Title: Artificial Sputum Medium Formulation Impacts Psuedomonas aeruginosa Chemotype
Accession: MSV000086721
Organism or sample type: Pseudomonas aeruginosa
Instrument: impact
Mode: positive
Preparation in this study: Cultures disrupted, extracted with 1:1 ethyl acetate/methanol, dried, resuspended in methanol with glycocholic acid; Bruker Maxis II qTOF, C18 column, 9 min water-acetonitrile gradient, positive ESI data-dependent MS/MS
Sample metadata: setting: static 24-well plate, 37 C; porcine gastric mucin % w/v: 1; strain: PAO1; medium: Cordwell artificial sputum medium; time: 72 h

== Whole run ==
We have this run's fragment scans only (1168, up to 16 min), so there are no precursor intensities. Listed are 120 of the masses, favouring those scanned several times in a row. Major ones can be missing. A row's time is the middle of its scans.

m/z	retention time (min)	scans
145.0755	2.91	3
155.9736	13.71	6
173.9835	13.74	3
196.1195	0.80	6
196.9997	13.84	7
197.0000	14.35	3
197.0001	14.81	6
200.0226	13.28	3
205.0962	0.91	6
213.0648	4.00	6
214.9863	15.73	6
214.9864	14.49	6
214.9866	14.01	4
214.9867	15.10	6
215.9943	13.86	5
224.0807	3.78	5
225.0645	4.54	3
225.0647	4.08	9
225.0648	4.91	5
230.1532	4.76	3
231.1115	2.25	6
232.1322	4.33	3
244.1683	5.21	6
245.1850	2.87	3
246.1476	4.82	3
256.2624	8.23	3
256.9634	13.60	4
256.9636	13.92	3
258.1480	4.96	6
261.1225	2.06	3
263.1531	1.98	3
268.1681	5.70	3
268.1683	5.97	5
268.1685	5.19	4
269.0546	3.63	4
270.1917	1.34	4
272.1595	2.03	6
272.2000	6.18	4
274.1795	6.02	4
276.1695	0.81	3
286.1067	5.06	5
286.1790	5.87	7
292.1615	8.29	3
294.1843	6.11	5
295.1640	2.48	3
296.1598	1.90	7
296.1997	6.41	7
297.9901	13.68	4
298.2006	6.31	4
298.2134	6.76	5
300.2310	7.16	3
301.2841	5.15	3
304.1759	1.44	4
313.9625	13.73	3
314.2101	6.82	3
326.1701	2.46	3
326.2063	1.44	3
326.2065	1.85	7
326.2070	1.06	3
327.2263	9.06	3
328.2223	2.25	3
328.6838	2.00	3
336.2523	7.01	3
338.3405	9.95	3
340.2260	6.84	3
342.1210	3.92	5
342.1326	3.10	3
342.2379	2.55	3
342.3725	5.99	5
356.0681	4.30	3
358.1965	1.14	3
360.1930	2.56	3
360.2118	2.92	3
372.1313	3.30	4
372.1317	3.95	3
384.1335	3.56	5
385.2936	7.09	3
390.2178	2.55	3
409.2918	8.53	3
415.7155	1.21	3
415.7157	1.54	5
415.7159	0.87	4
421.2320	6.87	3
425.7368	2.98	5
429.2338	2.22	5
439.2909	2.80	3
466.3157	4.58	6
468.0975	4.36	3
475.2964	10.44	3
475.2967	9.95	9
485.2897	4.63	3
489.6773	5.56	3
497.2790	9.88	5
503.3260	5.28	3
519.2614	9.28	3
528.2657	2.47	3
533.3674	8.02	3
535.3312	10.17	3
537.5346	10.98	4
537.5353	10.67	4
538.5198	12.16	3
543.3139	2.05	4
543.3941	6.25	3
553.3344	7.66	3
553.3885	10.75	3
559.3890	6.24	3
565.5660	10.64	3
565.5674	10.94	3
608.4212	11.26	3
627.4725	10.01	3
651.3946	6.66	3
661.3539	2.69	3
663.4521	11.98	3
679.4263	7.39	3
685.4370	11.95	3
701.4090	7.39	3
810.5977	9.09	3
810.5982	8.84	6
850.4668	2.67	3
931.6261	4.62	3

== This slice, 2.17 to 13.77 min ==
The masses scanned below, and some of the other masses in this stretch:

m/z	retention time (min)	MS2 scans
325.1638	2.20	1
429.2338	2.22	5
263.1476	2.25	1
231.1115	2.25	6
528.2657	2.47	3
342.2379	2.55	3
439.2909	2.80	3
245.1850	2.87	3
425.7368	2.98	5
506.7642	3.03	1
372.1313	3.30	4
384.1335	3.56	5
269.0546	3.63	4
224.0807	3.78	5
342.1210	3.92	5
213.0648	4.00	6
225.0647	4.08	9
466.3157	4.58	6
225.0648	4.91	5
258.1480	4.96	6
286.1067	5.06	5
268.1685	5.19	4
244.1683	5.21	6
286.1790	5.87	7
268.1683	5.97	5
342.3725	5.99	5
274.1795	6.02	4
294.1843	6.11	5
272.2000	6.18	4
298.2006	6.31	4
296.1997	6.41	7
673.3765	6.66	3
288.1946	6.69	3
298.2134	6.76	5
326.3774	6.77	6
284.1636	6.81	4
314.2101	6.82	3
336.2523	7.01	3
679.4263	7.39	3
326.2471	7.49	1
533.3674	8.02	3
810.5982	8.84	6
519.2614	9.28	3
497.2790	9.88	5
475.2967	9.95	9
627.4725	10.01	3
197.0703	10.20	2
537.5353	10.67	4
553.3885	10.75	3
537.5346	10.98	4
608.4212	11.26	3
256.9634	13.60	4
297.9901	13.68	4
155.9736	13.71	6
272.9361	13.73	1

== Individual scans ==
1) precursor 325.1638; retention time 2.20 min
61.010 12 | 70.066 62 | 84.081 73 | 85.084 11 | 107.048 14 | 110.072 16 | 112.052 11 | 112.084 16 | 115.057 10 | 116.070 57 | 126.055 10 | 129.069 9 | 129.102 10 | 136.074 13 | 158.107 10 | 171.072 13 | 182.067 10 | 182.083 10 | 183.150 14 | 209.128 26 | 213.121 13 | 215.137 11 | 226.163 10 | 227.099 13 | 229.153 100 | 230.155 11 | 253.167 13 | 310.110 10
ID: Small ions: 129.102 C6H13N2O+, 129.069 C10H9+, 126.055 C6H8NO2+, 116.070 C5H10NO2+, 84.081 C5H10N+, 70.066 C4H8N+. No confident formula. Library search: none.

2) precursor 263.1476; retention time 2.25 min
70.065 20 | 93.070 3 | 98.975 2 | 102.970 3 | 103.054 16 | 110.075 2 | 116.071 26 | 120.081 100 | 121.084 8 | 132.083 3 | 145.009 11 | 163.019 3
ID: Small ions: 120.081 C8H10N+, 116.071 C5H10NO2+, 103.054 C8H7+, 70.065 C4H8N+. No confident formula. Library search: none.

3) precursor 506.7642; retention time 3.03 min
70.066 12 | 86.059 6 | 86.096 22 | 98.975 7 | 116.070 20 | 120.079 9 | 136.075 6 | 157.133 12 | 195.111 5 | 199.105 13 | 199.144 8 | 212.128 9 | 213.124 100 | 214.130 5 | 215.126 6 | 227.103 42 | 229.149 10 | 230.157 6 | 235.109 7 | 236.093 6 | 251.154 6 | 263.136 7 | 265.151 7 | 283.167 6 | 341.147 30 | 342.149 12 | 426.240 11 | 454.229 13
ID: Small ions: 116.070 C5H10NO2+, 86.096 C5H12N+, 86.059 C4H8NO+. No confident formula. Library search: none.

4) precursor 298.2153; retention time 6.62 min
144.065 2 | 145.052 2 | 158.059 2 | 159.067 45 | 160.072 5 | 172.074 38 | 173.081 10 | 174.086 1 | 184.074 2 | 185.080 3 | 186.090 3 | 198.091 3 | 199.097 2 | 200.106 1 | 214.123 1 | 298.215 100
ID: [M+H]+ of C20H27NO; a weak lead is CCCCCCCCC=CCc1cc(=O)c2ccccc2[nH]1 or something close to it. (p = 0.53). Likely class: Quinolines and derivatives.
Fragment ions: m/z 298.215 precursor; m/z 198.091 C13H12NO+ (C7H16 lost); m/z 186.090 C12H12NO+ (C8H16 lost); m/z 172.074 C11H10NO+ (C9H18 lost); m/z 159.067 C10H9NO+•; m/z 158.059 C10H8NO+ (C10H20 lost)

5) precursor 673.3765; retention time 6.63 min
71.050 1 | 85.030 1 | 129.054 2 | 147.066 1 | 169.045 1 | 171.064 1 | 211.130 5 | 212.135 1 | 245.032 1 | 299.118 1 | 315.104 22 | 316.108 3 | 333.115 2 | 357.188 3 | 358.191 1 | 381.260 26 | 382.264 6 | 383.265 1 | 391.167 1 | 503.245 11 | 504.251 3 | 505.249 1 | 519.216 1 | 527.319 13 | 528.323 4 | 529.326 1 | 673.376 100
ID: [M+Na]+ of C32H58O13; a weak lead is Rha-Rha-C10-C10, CCCCCCCC(CC(=O)O)OC(=O)CC(CCCCCCC)OC1OC(C)C(O)C(O)C1OC1OC(C)C(O)C(O)C1O or something close to it. (p = 0.67). Likely class: Fatty Acyls.
Fragment ions: m/z 673.376 precursor; m/z 381.260 C20H38NaO5+; m/z 315.104 C12H20NaO8+; m/z 211.130 C10H20NaO3+; m/z 129.054 C6H9O3+

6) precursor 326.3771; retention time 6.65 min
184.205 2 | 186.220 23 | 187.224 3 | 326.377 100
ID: [M]+ of C22H48N; probably Didecyl-dimethylammonium, CCCCCCCCCC[N+](C)(C)CCCCCCCCCC or a near isomer. (p = 0.81). Likely class: Organonitrogen compounds.
Fragment ions: m/z 326.377 precursor; m/z 186.220 C12H28N+ (C10H20 lost); m/z 184.205 C12H26N+ (C10H22 lost)

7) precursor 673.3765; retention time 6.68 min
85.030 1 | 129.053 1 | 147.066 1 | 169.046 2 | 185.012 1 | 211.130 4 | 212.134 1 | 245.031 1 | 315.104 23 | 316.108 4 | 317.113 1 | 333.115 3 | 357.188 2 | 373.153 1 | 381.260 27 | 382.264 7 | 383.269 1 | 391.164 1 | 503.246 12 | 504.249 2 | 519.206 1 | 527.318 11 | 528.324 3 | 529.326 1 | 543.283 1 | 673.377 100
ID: [M+Na]+ of C32H58O13; a weak lead is Rha-Rha-C10-C10, CCCCCCCC(CC(=O)O)OC(=O)CC(CCCCCCC)OC1OC(C)C(O)C(O)C1OC1OC(C)C(O)C(O)C1O or something close to it. (p = 0.67). Likely class: Fatty Acyls.
Fragment ions: m/z 673.377 precursor; m/z 315.104 C12H20NaO8+; m/z 211.130 C10H20NaO3+; m/z 169.046 C6H10NaO4+

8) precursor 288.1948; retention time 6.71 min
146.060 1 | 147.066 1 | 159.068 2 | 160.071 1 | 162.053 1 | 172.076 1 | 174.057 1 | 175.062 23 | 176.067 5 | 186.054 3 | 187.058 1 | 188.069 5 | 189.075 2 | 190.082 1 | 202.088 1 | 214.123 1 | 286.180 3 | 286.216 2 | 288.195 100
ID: The ion is C18H26NO2+. (p = 0.97). Likely class: Quinolines and derivatives. This scan alone may not settle the call.
Fragment ions: m/z 288.195 precursor; m/z 175.062 C10H9NO2+•; m/z 172.076 C11H10NO+ (C7H16O lost); m/z 146.060 C9H8NO+ (C9H18O lost)

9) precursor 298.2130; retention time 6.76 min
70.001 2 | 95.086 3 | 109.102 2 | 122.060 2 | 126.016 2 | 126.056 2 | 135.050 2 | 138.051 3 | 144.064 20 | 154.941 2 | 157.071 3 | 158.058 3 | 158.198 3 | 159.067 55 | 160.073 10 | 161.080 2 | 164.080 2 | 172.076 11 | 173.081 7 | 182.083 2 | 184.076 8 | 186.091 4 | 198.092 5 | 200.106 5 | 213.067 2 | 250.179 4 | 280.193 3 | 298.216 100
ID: Ion formula probably C20H28NO+. This scan alone may not settle the call. (p = 0.88).
Fragment ions: m/z 298.216 precursor; m/z 200.106 C13H14NO+ (C7H14 lost); m/z 186.091 C12H12NO+ (C8H16 lost); m/z 184.076 C12H10NO+ (C8H18 lost); m/z 172.076 C11H10NO+ (C9H18 lost); m/z 159.067 C10H9NO+•
Structure candidates for C20H27NO [M+H]+, most likely first: 3-ethyl-2-non-2-enyl-1H-quinolin-4-one, CCCCCCC=CCc1[nH]c2ccccc2c(=O)c1CC: 0.12; 2-undec-3-enyl-1H-quinolin-4-one, CCCCCCCC=CCCc1cc(=O)c2ccccc2[nH]1: 0.10; CCCCCCCCC=CCc1cc(=O)c2ccccc2[nH]1: 0.07; 2-[(Z)-undec-4-enyl]-1H-quinolin-4-one, CCCCCCC=CCCCc1cc(=O)c2ccccc2[nH]1: 0.03; something else: 0.68

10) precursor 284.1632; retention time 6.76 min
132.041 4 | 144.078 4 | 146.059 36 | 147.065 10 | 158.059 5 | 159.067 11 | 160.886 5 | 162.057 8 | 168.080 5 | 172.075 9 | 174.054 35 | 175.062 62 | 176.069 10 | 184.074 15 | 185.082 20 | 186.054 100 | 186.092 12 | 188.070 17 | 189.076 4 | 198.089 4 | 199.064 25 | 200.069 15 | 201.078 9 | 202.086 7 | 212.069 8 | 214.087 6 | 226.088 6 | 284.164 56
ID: The ion is C18H22NO2+. This scan alone may not settle the call. (p = 0.92).
Fragment ions: m/z 284.164 precursor; m/z 212.069 C13H10NO2+ (C5H12 lost); m/z 202.086 C12H12NO2+ (C6H10 lost); m/z 200.069 C12H10NO2+ (C6H12 lost); m/z 198.089 C13H12NO+ (C5H10O lost); m/z 188.070 C11H10NO2+ (C7H12 lost); m/z 186.054 C11H8NO2+ (C7H14 lost); m/z 185.082 C12H11NO+•; m/z 176.069 C10H10NO2+ (C8H12 lost); m/z 175.062 C10H9NO2+•; m/z 174.054 C10H8NO2+ (C8H14 lost); m/z 172.075 C11H10NO+ (C7H12O lost); m/z 168.080 C12H10N+ (C6H12O2 lost); m/z 159.067 C10H9NO+•; m/z 158.059 C10H8NO+ (C8H14O lost); m/z 146.059 C9H8NO+ (C9H14O lost)
Structure candidates for C18H21NO2 [M+H]+, most likely first: CCCCCC=CC=Cc1cc(=O)c2ccccc2n1O (in silico): 0.13; something else: 0.87

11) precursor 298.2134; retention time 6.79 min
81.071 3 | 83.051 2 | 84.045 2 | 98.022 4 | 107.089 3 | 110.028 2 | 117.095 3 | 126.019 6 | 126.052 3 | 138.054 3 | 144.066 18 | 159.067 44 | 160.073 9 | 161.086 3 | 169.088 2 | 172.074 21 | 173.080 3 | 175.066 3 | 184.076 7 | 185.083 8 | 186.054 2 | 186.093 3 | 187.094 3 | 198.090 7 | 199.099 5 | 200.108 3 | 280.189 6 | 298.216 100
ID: The ion is C20H28NO+. This scan alone may not settle the call. (p = 0.94).
Fragment ions: m/z 298.216 precursor; m/z 199.099 C13H13NO+•; m/z 198.090 C13H12NO+ (C7H16 lost); m/z 185.083 C12H11NO+•; m/z 184.076 C12H10NO+ (C8H18 lost); m/z 172.074 C11H10NO+ (C9H18 lost); m/z 159.067 C10H9NO+•; m/z 84.045 C4H6NO+; m/z 81.071 C6H9+
Structure candidates for C20H27NO [M+H]+, most likely first: 3-ethyl-2-non-2-enyl-1H-quinolin-4-one, CCCCCCC=CCc1[nH]c2ccccc2c(=O)c1CC: 0.12; 2-undec-3-enyl-1H-quinolin-4-one, CCCCCCCC=CCCc1cc(=O)c2ccccc2[nH]1: 0.10; CCCCCCCCC=CCc1cc(=O)c2ccccc2[nH]1: 0.07; 2-[(Z)-undec-4-enyl]-1H-quinolin-4-one, CCCCCCC=CCCCc1cc(=O)c2ccccc2[nH]1: 0.03; something else: 0.68

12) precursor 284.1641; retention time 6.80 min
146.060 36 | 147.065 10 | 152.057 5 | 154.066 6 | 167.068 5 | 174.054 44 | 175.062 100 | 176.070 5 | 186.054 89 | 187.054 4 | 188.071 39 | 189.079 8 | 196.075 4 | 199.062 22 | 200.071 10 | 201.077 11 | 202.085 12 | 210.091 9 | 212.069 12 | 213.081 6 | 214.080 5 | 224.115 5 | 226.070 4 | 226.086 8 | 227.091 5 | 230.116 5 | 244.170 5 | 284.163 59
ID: Ion formula probably C18H22NO2+. This scan alone may not settle the call. (p = 0.82).
Fragment ions: m/z 284.163 precursor; m/z 230.116 C14H16NO2+ (C4H6 lost); m/z 226.086 C14H12NO2+ (C4H10 lost); m/z 212.069 C13H10NO2+ (C5H12 lost); m/z 210.091 C14H12NO+ (C4H10O lost); m/z 202.085 C12H12NO2+ (C6H10 lost); m/z 201.077 C12H11NO2+•; m/z 199.062 C12H9NO2+•; m/z 196.075 C13H10NO+ (C5H12O lost); m/z 188.071 C11H10NO2+ (C7H12 lost); m/z 186.054 C11H8NO2+ (C7H14 lost); m/z 176.070 C10H10NO2+ (C8H12 lost); m/z 175.062 C10H9NO2+•; m/z 174.054 C10H8NO2+ (C8H14 lost); m/z 146.060 C9H8NO+ (C9H14O lost)
Structure candidates for C18H21NO2 [M+H]+, most likely first: CCCCCC=CC=Cc1cc(=O)c2ccccc2n1O (in silico): 0.12; something else: 0.88

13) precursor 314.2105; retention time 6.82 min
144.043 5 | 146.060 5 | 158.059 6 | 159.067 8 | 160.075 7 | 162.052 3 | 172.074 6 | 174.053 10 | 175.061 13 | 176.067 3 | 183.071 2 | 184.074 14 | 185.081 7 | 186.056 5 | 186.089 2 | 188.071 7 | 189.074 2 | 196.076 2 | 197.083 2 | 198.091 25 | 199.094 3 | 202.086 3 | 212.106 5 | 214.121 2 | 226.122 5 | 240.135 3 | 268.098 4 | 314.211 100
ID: Ranked ion formulas (unconfirmed): C20H28NO2+ 0.83. Top candidate: [M+H]+ of C20H27NO2. If C20H28NO2+: fragment formulas: 226.122 C15H16NO+, 214.121 C14H16NO+, 212.106 C14H14NO+, 202.086 C12H12NO2+, 198.091 C13H12NO+, 188.071 C11H10NO2+, 174.053 C10H8NO2+, 172.074 C11H10NO+, 160.075 C10H10NO+, 158.059 C10H8NO+, 146.060 C9H8NO+, 144.043 C9H6NO+. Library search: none.

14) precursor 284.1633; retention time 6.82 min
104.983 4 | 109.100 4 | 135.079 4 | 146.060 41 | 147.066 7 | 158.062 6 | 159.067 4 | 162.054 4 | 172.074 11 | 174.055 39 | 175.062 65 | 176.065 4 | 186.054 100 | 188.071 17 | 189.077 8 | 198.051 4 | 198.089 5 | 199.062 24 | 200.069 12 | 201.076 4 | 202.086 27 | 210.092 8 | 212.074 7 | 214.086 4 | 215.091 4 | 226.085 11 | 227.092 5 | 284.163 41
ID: Ion formula probably C18H22NO2+. This scan alone may not settle the call. (p = 0.88).
Fragment ions: m/z 284.163 precursor; m/z 226.085 C14H12NO2+ (C4H10 lost); m/z 214.086 C13H12NO2+ (C5H10 lost); m/z 202.086 C12H12NO2+ (C6H10 lost); m/z 199.062 C12H9NO2+•; m/z 198.089 C13H12NO+ (C5H10O lost); m/z 186.054 C11H8NO2+ (C7H14 lost); m/z 175.062 C10H9NO2+•; m/z 174.055 C10H8NO2+ (C8H14 lost); m/z 172.074 C11H10NO+ (C7H12O lost); m/z 162.054 C9H8NO2+ (C9H14 lost); m/z 146.060 C9H8NO+ (C9H14O lost); m/z 135.079 C9H11O+ (C9H11NO lost); m/z 109.100 C8H13+ (C10H9NO2 lost)
Structure candidates for C18H21NO2 [M+H]+, most likely first: CCCCCC=CC=Cc1cc(=O)c2ccccc2n1O (in silico): 0.13; something else: 0.87

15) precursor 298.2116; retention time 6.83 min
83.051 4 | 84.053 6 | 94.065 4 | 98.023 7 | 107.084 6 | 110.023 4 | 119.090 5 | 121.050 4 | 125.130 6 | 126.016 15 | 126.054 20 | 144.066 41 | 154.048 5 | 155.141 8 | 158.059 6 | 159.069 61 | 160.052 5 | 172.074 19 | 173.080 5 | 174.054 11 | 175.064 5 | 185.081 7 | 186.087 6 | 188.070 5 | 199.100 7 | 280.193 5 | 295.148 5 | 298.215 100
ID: Small ions: 144.066 C6H10NO3+, 110.023 C5H4NO2+, 98.023 C4H4NO2+, 94.065 C6H8N+. No confident formula. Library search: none.

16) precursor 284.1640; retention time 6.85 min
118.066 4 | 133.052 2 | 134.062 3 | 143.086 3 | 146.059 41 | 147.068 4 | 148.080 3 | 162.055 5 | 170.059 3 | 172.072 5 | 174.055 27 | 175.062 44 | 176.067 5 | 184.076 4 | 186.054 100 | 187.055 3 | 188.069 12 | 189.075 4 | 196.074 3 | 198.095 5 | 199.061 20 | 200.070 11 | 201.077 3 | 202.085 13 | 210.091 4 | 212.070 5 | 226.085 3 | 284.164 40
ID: Ranked ion formulas (unconfirmed): C18H22NO2+ 0.84. Top candidate: [M+H]+ of C18H21NO2. If C18H22NO2+: peaks explained: 212.070 C13H10NO2+, 202.085 C12H12NO2+, 200.070 C12H10NO2+, 188.069 C11H10NO2+, 186.054 C11H8NO2+, 174.055 C10H8NO2+, 162.055 C9H8NO2+, 146.059 C9H8NO+. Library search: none.

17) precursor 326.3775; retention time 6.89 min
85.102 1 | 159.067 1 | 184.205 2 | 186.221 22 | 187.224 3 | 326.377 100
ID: [M]+ of C22H48N; probably Didecyl-dimethylammonium, CCCCCCCCCC[N+](C)(C)CCCCCCCCCC or a near isomer. (p = 0.81). Likely class: Organonitrogen compounds.
Fragment ions: m/z 326.377 precursor; m/z 186.221 C12H28N+ (C10H20 lost); m/z 184.205 C12H26N+ (C10H22 lost)

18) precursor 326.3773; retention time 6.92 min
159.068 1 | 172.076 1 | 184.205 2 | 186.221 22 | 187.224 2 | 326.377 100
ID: [M]+ of C22H48N; probably Didecyl-dimethylammonium, CCCCCCCCCC[N+](C)(C)CCCCCCCCCC or a near isomer. (p = 0.81). Likely class: Organonitrogen compounds.
Fragment ions: m/z 326.377 precursor; m/z 186.221 C12H28N+ (C10H20 lost); m/z 184.205 C12H26N+ (C10H22 lost)

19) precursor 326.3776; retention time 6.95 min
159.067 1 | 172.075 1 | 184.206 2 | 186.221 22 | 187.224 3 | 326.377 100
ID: [M]+ of C22H48N; probably Didecyl-dimethylammonium, CCCCCCCCCC[N+](C)(C)CCCCCCCCCC or a near isomer. (p = 0.81).
Fragment ions: m/z 326.377 precursor; m/z 186.221 C12H28N+ (C10H20 lost); m/z 184.206 C12H26N+ (C10H22 lost)

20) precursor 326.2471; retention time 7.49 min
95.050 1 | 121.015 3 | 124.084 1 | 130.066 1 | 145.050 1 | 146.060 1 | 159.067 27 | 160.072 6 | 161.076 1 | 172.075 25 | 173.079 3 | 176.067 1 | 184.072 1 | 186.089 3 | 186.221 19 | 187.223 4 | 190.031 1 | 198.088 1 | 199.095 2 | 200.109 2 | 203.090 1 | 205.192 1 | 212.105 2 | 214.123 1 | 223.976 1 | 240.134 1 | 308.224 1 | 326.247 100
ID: The ion is C22H32NO+. This scan alone may not settle the call. (p = 0.93).
Fragment ions: m/z 326.247 precursor; m/z 214.123 C14H16NO+ (C8H16 lost); m/z 212.105 C14H14NO+ (C8H18 lost); m/z 172.075 C11H10NO+ (C11H22 lost); m/z 159.067 C10H9NO+•; m/z 146.060 C9H8NO+ (C13H24 lost)
Structure candidates for C22H31NO [M+H]+, most likely first: 3-[(E)-dodec-1-enyl]-2-methyl-1H-quinolin-4-one, CCCCCCCCCCC=Cc1c(C)[nH]c2ccccc2c1=O: 0.15; 2-[(Z)-dodec-7-enyl]-1-methylquinolin-4-one, CCCCC=CCCCCCCc1cc(=O)c2ccccc2n1C: 0.09; 2-[(E)-tridec-4-enyl]-1H-quinolin-4-one, CCCCCCCCC=CCCCc1cc(=O)c2ccccc2[nH]1: 0.08; 2-[(Z)-dodec-5-enyl]-1-methylquinolin-4-one, CCCCCCC=CCCCCc1cc(=O)c2ccccc2n1C: 0.04; something else: 0.64

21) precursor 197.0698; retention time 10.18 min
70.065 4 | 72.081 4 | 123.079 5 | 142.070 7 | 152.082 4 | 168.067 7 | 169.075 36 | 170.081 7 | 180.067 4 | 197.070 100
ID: Likely formula C12H8N2O ([M+H]+, ion C12H9N2O+). (p = 0.81).
Fragment ions: m/z 197.070 precursor; m/z 180.067 C12H8N2+•; m/z 169.075 C11H9N2+ (CO lost); m/z 168.067 C11H8N2+•
Structure candidates for C12H8N2O [M+H]+, most likely first: 2-Hydroxyphenanzine, Oc1ccc2nc3ccccc3nc2c1: 0.11; 2-Phenazinol, O=c1ccc2nc3ccccc3[nH]c-2c1: 0.08; something else: 0.81

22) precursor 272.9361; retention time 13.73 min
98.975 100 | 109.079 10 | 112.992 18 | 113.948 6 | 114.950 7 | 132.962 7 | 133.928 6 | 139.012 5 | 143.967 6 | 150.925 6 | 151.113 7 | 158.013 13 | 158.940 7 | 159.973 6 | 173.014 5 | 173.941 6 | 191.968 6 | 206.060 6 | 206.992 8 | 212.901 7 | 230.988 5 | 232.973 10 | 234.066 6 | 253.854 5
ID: Likely inorganic or metal-containing ion. (p = 0.65)

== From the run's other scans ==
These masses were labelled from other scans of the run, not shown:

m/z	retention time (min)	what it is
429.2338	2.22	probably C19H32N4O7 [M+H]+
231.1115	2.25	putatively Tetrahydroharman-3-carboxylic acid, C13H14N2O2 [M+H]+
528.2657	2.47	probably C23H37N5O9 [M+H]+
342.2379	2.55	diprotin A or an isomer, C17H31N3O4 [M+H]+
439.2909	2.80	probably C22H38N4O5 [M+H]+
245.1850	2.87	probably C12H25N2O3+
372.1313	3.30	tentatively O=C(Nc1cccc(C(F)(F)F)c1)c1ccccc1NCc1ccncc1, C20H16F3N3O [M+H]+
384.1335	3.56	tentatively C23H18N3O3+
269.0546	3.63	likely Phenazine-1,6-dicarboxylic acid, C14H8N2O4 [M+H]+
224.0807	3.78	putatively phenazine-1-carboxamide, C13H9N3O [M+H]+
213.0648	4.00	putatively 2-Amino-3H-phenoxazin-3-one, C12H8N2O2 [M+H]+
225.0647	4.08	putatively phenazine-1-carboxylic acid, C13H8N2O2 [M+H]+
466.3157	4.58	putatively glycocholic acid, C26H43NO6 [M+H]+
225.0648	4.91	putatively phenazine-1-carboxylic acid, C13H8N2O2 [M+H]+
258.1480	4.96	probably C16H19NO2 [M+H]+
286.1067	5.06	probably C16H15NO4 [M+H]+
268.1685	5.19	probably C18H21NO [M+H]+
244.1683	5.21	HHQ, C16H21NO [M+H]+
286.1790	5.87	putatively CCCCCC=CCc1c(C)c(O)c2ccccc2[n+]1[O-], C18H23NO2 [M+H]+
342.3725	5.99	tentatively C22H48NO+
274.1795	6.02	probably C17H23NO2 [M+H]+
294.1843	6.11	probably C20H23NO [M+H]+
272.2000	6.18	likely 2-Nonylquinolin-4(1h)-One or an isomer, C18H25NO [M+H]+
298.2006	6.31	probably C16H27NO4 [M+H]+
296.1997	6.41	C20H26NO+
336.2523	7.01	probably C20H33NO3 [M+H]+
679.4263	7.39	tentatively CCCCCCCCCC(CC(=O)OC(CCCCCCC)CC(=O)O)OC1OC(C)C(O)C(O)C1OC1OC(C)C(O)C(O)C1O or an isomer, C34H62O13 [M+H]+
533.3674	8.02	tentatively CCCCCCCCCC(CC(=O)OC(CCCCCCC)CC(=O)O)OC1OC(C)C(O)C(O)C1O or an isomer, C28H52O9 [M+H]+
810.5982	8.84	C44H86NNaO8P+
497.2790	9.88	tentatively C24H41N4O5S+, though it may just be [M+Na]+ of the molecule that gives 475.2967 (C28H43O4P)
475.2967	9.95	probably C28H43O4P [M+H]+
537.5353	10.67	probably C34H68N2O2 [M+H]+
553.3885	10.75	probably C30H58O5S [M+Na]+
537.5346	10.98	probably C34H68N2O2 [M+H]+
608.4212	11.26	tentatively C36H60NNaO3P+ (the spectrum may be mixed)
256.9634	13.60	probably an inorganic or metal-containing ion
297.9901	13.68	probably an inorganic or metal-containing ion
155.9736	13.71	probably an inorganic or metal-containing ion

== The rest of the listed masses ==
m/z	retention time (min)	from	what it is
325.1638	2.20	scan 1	no label
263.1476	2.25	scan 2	no label
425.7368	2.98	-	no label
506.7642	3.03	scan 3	no label
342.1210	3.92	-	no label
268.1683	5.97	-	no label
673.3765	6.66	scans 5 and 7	tentatively Rha-Rha-C10-C10 or an isomer, C32H58O13 [M+Na]+
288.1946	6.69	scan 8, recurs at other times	probably C18H26NO2+ (perhaps background, or a peak's tail)
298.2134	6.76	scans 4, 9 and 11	tentatively CCCCCCCCC=CCc1cc(=O)c2ccccc2[nH]1 or an isomer, C20H27NO [M+H]+
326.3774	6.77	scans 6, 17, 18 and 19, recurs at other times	likely Didecyl-dimethylammonium or an isomer, C22H48N [M]+, usually a lab contaminant (perhaps background, or a peak's tail)
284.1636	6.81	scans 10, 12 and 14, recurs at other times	probably C18H22NO2+ (perhaps background, or a peak's tail)
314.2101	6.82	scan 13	no label
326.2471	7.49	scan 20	probably C22H32NO+
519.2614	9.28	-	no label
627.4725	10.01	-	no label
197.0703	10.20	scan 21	probably C12H8N2O [M+H]+
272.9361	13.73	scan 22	probably an inorganic or metal-containing ion